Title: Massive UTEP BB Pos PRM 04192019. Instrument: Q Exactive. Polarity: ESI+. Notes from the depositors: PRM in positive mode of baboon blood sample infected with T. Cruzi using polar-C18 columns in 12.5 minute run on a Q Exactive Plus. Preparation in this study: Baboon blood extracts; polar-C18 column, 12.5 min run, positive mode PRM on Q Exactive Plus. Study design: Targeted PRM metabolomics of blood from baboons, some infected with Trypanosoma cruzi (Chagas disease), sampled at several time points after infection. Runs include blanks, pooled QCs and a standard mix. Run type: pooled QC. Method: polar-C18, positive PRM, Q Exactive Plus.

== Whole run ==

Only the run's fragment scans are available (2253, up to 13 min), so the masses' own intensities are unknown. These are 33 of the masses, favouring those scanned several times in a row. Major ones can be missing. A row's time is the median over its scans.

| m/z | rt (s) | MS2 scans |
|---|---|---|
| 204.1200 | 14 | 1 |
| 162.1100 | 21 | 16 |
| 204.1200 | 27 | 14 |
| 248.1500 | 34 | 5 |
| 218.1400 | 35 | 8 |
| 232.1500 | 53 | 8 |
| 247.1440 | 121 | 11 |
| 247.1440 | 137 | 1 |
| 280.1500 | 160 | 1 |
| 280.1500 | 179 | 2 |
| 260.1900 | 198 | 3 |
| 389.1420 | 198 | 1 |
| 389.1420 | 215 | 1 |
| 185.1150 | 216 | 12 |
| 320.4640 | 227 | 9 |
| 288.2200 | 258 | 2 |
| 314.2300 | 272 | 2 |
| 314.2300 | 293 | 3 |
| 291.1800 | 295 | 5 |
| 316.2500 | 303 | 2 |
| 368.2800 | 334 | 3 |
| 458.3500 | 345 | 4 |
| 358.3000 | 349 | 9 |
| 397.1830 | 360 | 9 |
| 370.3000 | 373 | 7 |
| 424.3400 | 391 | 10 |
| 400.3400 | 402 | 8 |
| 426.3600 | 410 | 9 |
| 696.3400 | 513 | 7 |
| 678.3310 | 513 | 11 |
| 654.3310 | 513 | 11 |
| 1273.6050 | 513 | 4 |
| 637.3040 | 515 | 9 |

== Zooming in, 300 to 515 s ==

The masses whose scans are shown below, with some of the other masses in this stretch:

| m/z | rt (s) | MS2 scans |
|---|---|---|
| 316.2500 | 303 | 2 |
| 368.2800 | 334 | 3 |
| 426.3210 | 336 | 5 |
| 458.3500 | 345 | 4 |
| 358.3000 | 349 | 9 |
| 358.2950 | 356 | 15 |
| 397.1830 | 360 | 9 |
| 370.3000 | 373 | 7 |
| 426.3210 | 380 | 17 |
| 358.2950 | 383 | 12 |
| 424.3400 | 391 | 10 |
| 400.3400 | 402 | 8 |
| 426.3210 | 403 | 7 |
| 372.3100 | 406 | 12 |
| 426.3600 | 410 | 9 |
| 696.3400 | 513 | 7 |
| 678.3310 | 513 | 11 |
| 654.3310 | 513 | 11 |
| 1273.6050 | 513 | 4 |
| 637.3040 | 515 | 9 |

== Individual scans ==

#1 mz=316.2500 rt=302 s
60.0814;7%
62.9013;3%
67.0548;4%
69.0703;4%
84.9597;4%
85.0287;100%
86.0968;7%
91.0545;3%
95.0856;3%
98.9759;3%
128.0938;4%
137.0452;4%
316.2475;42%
Composition C17H34NO4+; not identified further. Confidence 1.00.
Fragment ions:
316.2475: C17H34NO4+ (precursor)
86.0968: C5H12N+
85.0287: C4H5O2+
67.0548: C5H7+
60.0814: C3H10N+

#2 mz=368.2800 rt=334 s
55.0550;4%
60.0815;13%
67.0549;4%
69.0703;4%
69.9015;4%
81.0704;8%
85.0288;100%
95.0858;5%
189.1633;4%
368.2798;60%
Composition C21H38NO4+; not identified further. Confidence 1.00. Class: Fatty Acyls.
Fragment ions:
368.2798: C21H38NO4+ (precursor)
95.0858: C7H11+
85.0288: C4H5O2+
81.0704: C6H9+
67.0549: C5H7+
60.0815: C3H10N+

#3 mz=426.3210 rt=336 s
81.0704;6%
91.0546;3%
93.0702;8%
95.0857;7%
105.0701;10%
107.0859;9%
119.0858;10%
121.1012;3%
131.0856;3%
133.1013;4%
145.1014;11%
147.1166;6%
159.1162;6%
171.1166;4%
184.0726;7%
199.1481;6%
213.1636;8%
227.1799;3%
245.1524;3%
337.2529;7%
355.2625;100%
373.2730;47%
Neutral formula C24H40O5 ([M+NH4]+); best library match cholic acid, SMILES C(CC(=O)O)C(C)C1CCC2C3C(O)CC4CC(O)CCC4(C)C3CC(O)C12C. Isomers are not excluded. (Lipids and lipid-like molecules > Steroids and steroid derivatives).
Fragment ions:
373.2730: C24H37O3+ (2 H2O + NH3 lost)
355.2625: C24H35O2+
337.2529: C24H33O+
227.1799: C17H23+
213.1636: C16H21+
199.1481: C15H19+
171.1166: C13H15+
159.1162: C12H15+
147.1166: C11H15+
145.1014: C11H13+
133.1013: C10H13+
131.0856: C10H11+
121.1012: C9H13+
119.0858: C9H11+
107.0859: C8H11+
105.0701: C8H9+
95.0857: C7H11+
93.0702: C7H9+
91.0546: C7H7+
81.0704: C6H9+

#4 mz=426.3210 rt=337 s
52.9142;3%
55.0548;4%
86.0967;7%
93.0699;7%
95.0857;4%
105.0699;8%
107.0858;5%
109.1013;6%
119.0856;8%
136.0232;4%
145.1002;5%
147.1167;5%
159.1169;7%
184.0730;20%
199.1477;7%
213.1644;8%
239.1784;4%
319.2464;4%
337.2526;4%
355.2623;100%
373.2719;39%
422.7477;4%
Composition C24H44NO5+; not identified further. Confidence 1.00. Class: Steroids and steroid derivatives.
Fragment ions:
373.2719: C24H37O3+ (2 H2O + NH3 lost)
355.2623: C24H35O2+
337.2526: C24H33O+
319.2464: C17H35O5+
213.1644: C16H21+
199.1477: C15H19+
159.1169: C12H15+
147.1167: C11H15+
145.1002: C11H13+
119.0856: C9H11+
109.1013: C8H13+
107.0858: C8H11+
105.0699: C8H9+
95.0857: C7H11+
93.0699: C7H9+
55.0548: C4H7+

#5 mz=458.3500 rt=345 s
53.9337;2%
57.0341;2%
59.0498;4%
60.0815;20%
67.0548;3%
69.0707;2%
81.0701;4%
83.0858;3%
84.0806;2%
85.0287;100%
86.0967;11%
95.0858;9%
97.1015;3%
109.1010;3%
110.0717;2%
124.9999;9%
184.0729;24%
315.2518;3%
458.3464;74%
Level 3: CAR 18:1;O2 | C25H47NO6 | [M+H]+.
Fragment ions:
458.3464: C25H48NO6+ (precursor)
95.0858: C7H11+
86.0967: C5H12N+
85.0287: C4H5O2+
81.0701: C6H9+
60.0815: C3H10N+
59.0498: C3H7O+

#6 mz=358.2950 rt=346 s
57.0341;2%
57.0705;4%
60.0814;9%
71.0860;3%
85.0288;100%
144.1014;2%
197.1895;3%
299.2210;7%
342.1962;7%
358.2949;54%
CAR 13:0, C20H39NO4, [M+H]+; acylcarnitine by its class-specific fragments. Branching and the place of the chain on the backbone are not determined.
Fragment ions:
358.2949: C20H40NO4+ (precursor)
299.2210: C17H31O4+ (C3H9N lost)
85.0288: C4H5O2+
60.0814: C3H10N+

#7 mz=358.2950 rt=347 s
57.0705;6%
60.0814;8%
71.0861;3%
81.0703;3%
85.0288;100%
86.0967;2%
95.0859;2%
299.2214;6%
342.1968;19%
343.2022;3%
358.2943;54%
Level 3: CAR 13:0 | C20H39NO4 | [M+H]+. Branching and the place of the chain on the backbone are not determined.
Fragment ions:
358.2943: C20H40NO4+ (precursor)
299.2214: C17H31O4+ (C3H9N lost)
85.0288: C4H5O2+
60.0814: C3H10N+
57.0705: C4H9+

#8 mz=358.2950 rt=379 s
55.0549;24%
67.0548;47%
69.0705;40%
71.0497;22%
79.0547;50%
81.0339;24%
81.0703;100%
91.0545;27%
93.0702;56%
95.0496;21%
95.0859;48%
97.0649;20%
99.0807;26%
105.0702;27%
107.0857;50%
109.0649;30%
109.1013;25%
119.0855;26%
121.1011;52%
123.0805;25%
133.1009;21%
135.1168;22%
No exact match. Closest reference: 14-hydroxy-14-(hydroxymethyl)-5,9-dimethyltetracyclo[11.2.1.0,.0,]hexadecane-5-carboxylic acid, CC1(C(=O)O)CCCC2(C)C3CCC4CC3(CCC12)CC4(O)CO ([M+NH4]+ 354.2639), shifted by +4.0313 (+H4). Likely C20H36O4, observed as [M+NH4]+. The formula is firmer than the structure.
Fragment ions:
135.1168: C10H15+
133.1009: C10H13+
123.0805: C8H11O+
121.1011: C9H13+
119.0855: C9H11+
109.1013: C8H13+
109.0649: C7H9O+
107.0857: C8H11+
105.0702: C8H9+
99.0807: C6H11O+
97.0649: C6H9O+
95.0859: C7H11+
95.0496: C6H7O+
93.0702: C7H9+
91.0545: C7H7+
81.0703: C6H9+
79.0547: C6H7+
71.0497: C4H7O+
69.0705: C5H9+
67.0548: C5H7+
55.0549: C4H7+

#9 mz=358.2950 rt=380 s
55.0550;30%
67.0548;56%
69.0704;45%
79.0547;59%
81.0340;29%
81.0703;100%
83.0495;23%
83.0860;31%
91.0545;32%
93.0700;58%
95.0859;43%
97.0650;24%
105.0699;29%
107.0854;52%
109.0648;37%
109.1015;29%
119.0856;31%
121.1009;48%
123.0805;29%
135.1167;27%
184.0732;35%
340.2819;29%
Level 4: C20H40NO4+.
Fragment ions:
135.1167: C10H15+
123.0805: C8H11O+
121.1009: C9H13+
119.0856: C9H11+
109.1015: C8H13+
109.0648: C7H9O+
107.0854: C8H11+
105.0699: C8H9+
97.0650: C6H9O+
95.0859: C7H11+
93.0700: C7H9+
91.0545: C7H7+
83.0860: C6H11+
83.0495: C5H7O+
81.0703: C6H9+
81.0340: C5H5O+
79.0547: C6H7+
69.0704: C5H9+
67.0548: C5H7+
55.0550: C4H7+

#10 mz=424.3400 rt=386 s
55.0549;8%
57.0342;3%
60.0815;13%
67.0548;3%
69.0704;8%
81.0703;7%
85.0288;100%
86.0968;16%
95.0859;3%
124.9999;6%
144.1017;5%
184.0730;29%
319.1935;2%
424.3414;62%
Composition C25H46NO4+; not identified further. Confidence 0.99. Class: Fatty Acyls.
Fragment ions:
424.3414: C25H46NO4+ (precursor)
144.1017: C7H14NO2+
86.0968: C5H12N+
85.0288: C4H5O2+
81.0703: C6H9+
69.0704: C5H9+
60.0815: C3H10N+
55.0549: C4H7+

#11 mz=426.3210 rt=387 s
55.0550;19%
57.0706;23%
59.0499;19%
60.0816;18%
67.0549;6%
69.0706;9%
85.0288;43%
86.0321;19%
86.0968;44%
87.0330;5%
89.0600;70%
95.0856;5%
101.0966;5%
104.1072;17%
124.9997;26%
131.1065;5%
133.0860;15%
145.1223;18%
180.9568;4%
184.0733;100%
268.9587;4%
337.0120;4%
CAR 17:2;O, C24H43NO5, [M+H]+; acylcarnitine by its class-specific fragments. Only the carbons, unsaturation and extra oxygens of the chain are known.
Fragment ions:
145.1223: C8H17O2+
131.1065: C7H15O2+
104.1072: C5H14NO+
101.0966: C6H13O+
95.0856: C7H11+
86.0968: C5H12N+
85.0288: C4H5O2+
69.0706: C5H9+
67.0549: C5H7+
60.0816: C3H10N+
59.0499: C3H7O+
57.0706: C4H9+
55.0550: C4H7+

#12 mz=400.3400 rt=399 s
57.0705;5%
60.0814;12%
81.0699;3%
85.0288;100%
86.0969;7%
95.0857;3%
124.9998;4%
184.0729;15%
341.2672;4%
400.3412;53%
Composition C23H46NO4+; not identified further. Confidence 1.00. Class: Fatty Acyls.
Fragment ions:
400.3412: C23H46NO4+ (precursor)
341.2672: C20H37O4+ (C3H9N lost)
86.0969: C5H12N+
85.0288: C4H5O2+
60.0814: C3H10N+
57.0705: C4H9+

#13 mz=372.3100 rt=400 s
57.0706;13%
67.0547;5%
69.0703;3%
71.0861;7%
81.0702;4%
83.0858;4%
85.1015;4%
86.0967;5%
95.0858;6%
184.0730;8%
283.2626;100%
Composition C21H42NO4+; not identified further. Confidence 0.98.
Fragment ions:
283.2626: C18H35O2+ (C3H7NO2 lost)
95.0858: C7H11+
86.0967: C5H12N+
81.0702: C6H9+
71.0861: C5H11+
67.0547: C5H7+
57.0706: C4H9+

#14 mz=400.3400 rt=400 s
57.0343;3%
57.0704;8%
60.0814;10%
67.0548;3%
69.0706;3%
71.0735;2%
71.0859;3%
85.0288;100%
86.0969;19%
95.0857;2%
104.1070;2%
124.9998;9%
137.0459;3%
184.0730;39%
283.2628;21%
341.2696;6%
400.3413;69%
CAR 16:0, C23H45NO4, [M+H]+; acylcarnitine by its class-specific fragments. Branching and the place of the chain on the backbone are not determined.
Fragment ions:
400.3413: C23H46NO4+ (precursor)
341.2696: C20H37O4+ (C3H9N lost)
283.2628: C18H35O2+
86.0969: C5H12N+
85.0288: C4H5O2+
60.0814: C3H10N+
57.0704: C4H9+

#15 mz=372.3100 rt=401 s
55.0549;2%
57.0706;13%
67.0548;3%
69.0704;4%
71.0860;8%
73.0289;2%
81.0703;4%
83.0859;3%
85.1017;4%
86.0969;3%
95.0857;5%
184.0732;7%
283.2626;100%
Composition C21H42NO4+; not identified further. Confidence 0.98.
Fragment ions:
283.2626: C18H35O2+ (C3H7NO2 lost)
95.0857: C7H11+
71.0860: C5H11+
57.0706: C4H9+

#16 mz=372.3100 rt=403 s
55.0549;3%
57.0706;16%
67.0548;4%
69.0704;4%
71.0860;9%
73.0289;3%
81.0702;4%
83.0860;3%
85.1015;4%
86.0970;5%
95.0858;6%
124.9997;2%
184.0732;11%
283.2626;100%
Composition C21H42NO4+; not identified further. Confidence 0.98.
Fragment ions:
283.2626: C18H35O2+ (C3H7NO2 lost)
95.0858: C7H11+
86.0970: C5H12N+
71.0860: C5H11+
69.0704: C5H9+
67.0548: C5H7+
57.0706: C4H9+

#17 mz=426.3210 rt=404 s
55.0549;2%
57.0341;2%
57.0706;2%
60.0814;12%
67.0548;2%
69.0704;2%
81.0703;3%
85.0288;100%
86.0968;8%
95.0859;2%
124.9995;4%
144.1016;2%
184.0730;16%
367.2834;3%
[M+H]+ of CAR 17:2;O, C24H43NO5 (rule-based lipid annotation).
Fragment ions:
86.0968: C5H12N+
85.0288: C4H5O2+
60.0814: C3H10N+

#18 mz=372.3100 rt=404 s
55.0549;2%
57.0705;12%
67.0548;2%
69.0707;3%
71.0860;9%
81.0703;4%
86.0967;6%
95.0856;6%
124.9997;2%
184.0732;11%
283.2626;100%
Composition C21H42NO4+; not identified further. Confidence 0.98.
Fragment ions:
283.2626: C18H35O2+ (C3H7NO2 lost)
95.0856: C7H11+
86.0967: C5H12N+
71.0860: C5H11+
57.0705: C4H9+

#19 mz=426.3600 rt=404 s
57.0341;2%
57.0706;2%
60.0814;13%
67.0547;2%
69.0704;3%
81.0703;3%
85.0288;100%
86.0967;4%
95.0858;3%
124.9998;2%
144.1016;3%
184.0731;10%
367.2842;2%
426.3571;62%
Composition C25H48NO4+; not identified further. Confidence 1.00. Class: Fatty Acyls.
Fragment ions:
426.3571: C25H48NO4+ (precursor)
86.0967: C5H12N+
85.0288: C4H5O2+
60.0814: C3H10N+

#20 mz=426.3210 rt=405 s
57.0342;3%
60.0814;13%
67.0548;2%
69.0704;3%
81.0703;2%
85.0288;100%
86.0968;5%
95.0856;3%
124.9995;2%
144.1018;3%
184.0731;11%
Fragments are those of a acylcarnitine. Mass fits CAR 17:2;O, C24H43NO5, as [M+H]+. The places of the oxygens and of any double bond are not determined.
Fragment ions:
86.0968: C5H12N+
85.0288: C4H5O2+
60.0814: C3H10N+

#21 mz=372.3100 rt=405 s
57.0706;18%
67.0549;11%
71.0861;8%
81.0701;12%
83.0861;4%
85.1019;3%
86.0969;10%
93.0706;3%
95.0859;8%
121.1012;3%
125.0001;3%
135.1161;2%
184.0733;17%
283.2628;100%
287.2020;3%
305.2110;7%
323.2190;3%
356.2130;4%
Composition C21H42NO4+; not identified further. Confidence 0.98.
Fragment ions:
283.2628: C18H35O2+ (C3H7NO2 lost)
95.0859: C7H11+
86.0969: C5H12N+
81.0701: C6H9+
71.0861: C5H11+
67.0549: C5H7+
57.0706: C4H9+

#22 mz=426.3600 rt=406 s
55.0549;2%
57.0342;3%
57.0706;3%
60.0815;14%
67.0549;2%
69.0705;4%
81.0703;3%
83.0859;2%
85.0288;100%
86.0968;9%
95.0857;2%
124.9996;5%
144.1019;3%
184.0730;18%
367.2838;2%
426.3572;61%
Composition C25H48NO4+; not identified further. Confidence 1.00. Class: Fatty Acyls.
Fragment ions:
426.3572: C25H48NO4+ (precursor)
86.0968: C5H12N+
85.0288: C4H5O2+
69.0705: C5H9+
60.0815: C3H10N+

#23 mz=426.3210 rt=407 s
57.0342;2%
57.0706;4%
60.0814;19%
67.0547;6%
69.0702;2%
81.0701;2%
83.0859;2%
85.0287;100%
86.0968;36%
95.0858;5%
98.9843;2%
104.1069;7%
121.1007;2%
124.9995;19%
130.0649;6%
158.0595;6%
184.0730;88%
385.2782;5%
Lipid: CAR 17:2;O (C24H43NO5, [M+H]+).
Fragment ions:
158.0595: C10H8NO+
130.0649: C9H8N+
104.1069: C5H14NO+
95.0858: C7H11+
86.0968: C5H12N+
85.0287: C4H5O2+
67.0547: C5H7+
60.0814: C3H10N+
57.0706: C4H9+

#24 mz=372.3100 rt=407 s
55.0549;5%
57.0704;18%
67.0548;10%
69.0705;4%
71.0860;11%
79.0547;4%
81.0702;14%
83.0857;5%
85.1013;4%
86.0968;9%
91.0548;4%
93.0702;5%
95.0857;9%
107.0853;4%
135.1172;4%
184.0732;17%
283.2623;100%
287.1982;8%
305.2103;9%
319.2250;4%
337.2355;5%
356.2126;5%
Composition C21H42NO4+; not identified further. Confidence 0.98.
Fragment ions:
283.2623: C18H35O2+ (C3H7NO2 lost)
107.0853: C8H11+
95.0857: C7H11+
93.0702: C7H9+
86.0968: C5H12N+
83.0857: C6H11+
81.0702: C6H9+
71.0860: C5H11+
67.0548: C5H7+
57.0704: C4H9+
55.0549: C4H7+

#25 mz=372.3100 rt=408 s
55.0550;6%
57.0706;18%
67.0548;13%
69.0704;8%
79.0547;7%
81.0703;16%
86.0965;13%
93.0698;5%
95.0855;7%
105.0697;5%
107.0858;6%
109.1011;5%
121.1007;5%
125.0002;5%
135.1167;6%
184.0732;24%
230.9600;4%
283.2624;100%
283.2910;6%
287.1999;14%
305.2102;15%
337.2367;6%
Composition C21H42NO4+; not identified further. Confidence 0.98.
Fragment ions:
283.2624: C18H35O2+ (C3H7NO2 lost)
135.1167: C10H15+
121.1007: C9H13+
109.1011: C8H13+
107.0858: C8H11+
105.0697: C8H9+
95.0855: C7H11+
93.0698: C7H9+
86.0965: C5H12N+
81.0703: C6H9+
79.0547: C6H7+
69.0704: C5H9+
67.0548: C5H7+
57.0706: C4H9+
55.0550: C4H7+

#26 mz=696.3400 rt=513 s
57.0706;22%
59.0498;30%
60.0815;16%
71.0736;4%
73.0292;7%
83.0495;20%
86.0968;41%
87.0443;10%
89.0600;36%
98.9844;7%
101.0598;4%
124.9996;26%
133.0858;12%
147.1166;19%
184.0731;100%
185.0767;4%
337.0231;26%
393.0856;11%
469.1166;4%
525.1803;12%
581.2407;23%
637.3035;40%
Fragments with one fitting formula: 89.0600 C4H9O2+, 87.0443 C4H7O2+, 86.0968 C5H12N+, 73.0292 C3H5O2+, 60.0815 C3H10N+, 59.0498 C3H7O+, 57.0706 C4H9+. Commonly read as 89.0600 (polyethylene glycol unit), though other structures fit.

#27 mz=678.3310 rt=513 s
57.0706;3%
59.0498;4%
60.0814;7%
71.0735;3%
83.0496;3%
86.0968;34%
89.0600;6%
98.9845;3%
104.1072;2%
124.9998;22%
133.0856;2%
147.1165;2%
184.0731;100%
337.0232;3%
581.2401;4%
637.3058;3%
Fragments with one fitting formula: 89.0600 C4H9O2+, 86.0968 C5H12N+, 60.0814 C3H10N+.

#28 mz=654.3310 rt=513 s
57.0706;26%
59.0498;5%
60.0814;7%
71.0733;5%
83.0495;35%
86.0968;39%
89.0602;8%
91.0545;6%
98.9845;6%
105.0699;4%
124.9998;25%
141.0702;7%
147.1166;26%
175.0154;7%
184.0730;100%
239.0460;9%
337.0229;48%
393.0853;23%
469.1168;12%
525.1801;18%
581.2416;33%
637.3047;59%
Ion formula probably C33H54NO8P2+. A better scan would help confirm this. Confidence 0.82.
Fragment ions:
637.3047: C33H51O8P2+ (NH3 lost)
581.2416: C29H43O8P2+ (C4H11N lost)
525.1801: C25H35O8P2+
469.1168: C21H27O8P2+
393.0853: C15H23O8P2+
175.0154: C6H8O4P+
147.1166: C11H15+
141.0702: C11H9+
124.9998: C2H6O4P+
105.0699: C8H9+
98.9845: H4O4P+
91.0545: C7H7+
83.0495: C5H7O+
59.0498: C3H7O+
57.0706: C4H9+

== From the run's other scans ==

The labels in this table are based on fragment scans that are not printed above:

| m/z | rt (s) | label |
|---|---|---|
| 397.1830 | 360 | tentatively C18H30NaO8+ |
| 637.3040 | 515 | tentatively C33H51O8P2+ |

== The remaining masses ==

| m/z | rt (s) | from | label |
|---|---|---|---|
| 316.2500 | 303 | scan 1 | C17H34NO4+ |
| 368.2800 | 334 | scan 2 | C21H38NO4+ |
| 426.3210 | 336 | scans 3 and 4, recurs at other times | putatively cholic acid, C24H40O5 [M+NH4]+ (perhaps background, or a peak's tail) |
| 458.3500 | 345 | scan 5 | CAR 18:1;O2, C25H47NO6 [M+H]+ |
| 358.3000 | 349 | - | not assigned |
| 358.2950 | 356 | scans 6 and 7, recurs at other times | CAR 13:0, C20H39NO4 [M+H]+ (perhaps background, or a peak's tail) |
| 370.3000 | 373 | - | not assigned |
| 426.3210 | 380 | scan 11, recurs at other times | CAR 17:2;O, C24H43NO5 [M+H]+ (perhaps background, or a peak's tail) |
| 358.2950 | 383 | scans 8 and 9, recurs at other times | probably C20H36O4 [M+NH4]+ (perhaps background, or a peak's tail) |
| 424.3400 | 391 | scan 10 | C25H46NO4+ |
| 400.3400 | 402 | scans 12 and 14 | CAR 16:0, C23H45NO4 [M+H]+ |
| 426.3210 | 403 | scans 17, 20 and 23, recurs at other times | CAR 17:2;O, C24H43NO5 [M+H]+ (perhaps background, or a peak's tail) |
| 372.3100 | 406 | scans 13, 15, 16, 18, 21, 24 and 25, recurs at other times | C21H42NO4+ (perhaps background, or a peak's tail) |
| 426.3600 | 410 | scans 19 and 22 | C25H48NO4+ |
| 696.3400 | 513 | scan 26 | not assigned |
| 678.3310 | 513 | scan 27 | not assigned |
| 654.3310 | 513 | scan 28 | tentatively C33H54NO8P2+ |
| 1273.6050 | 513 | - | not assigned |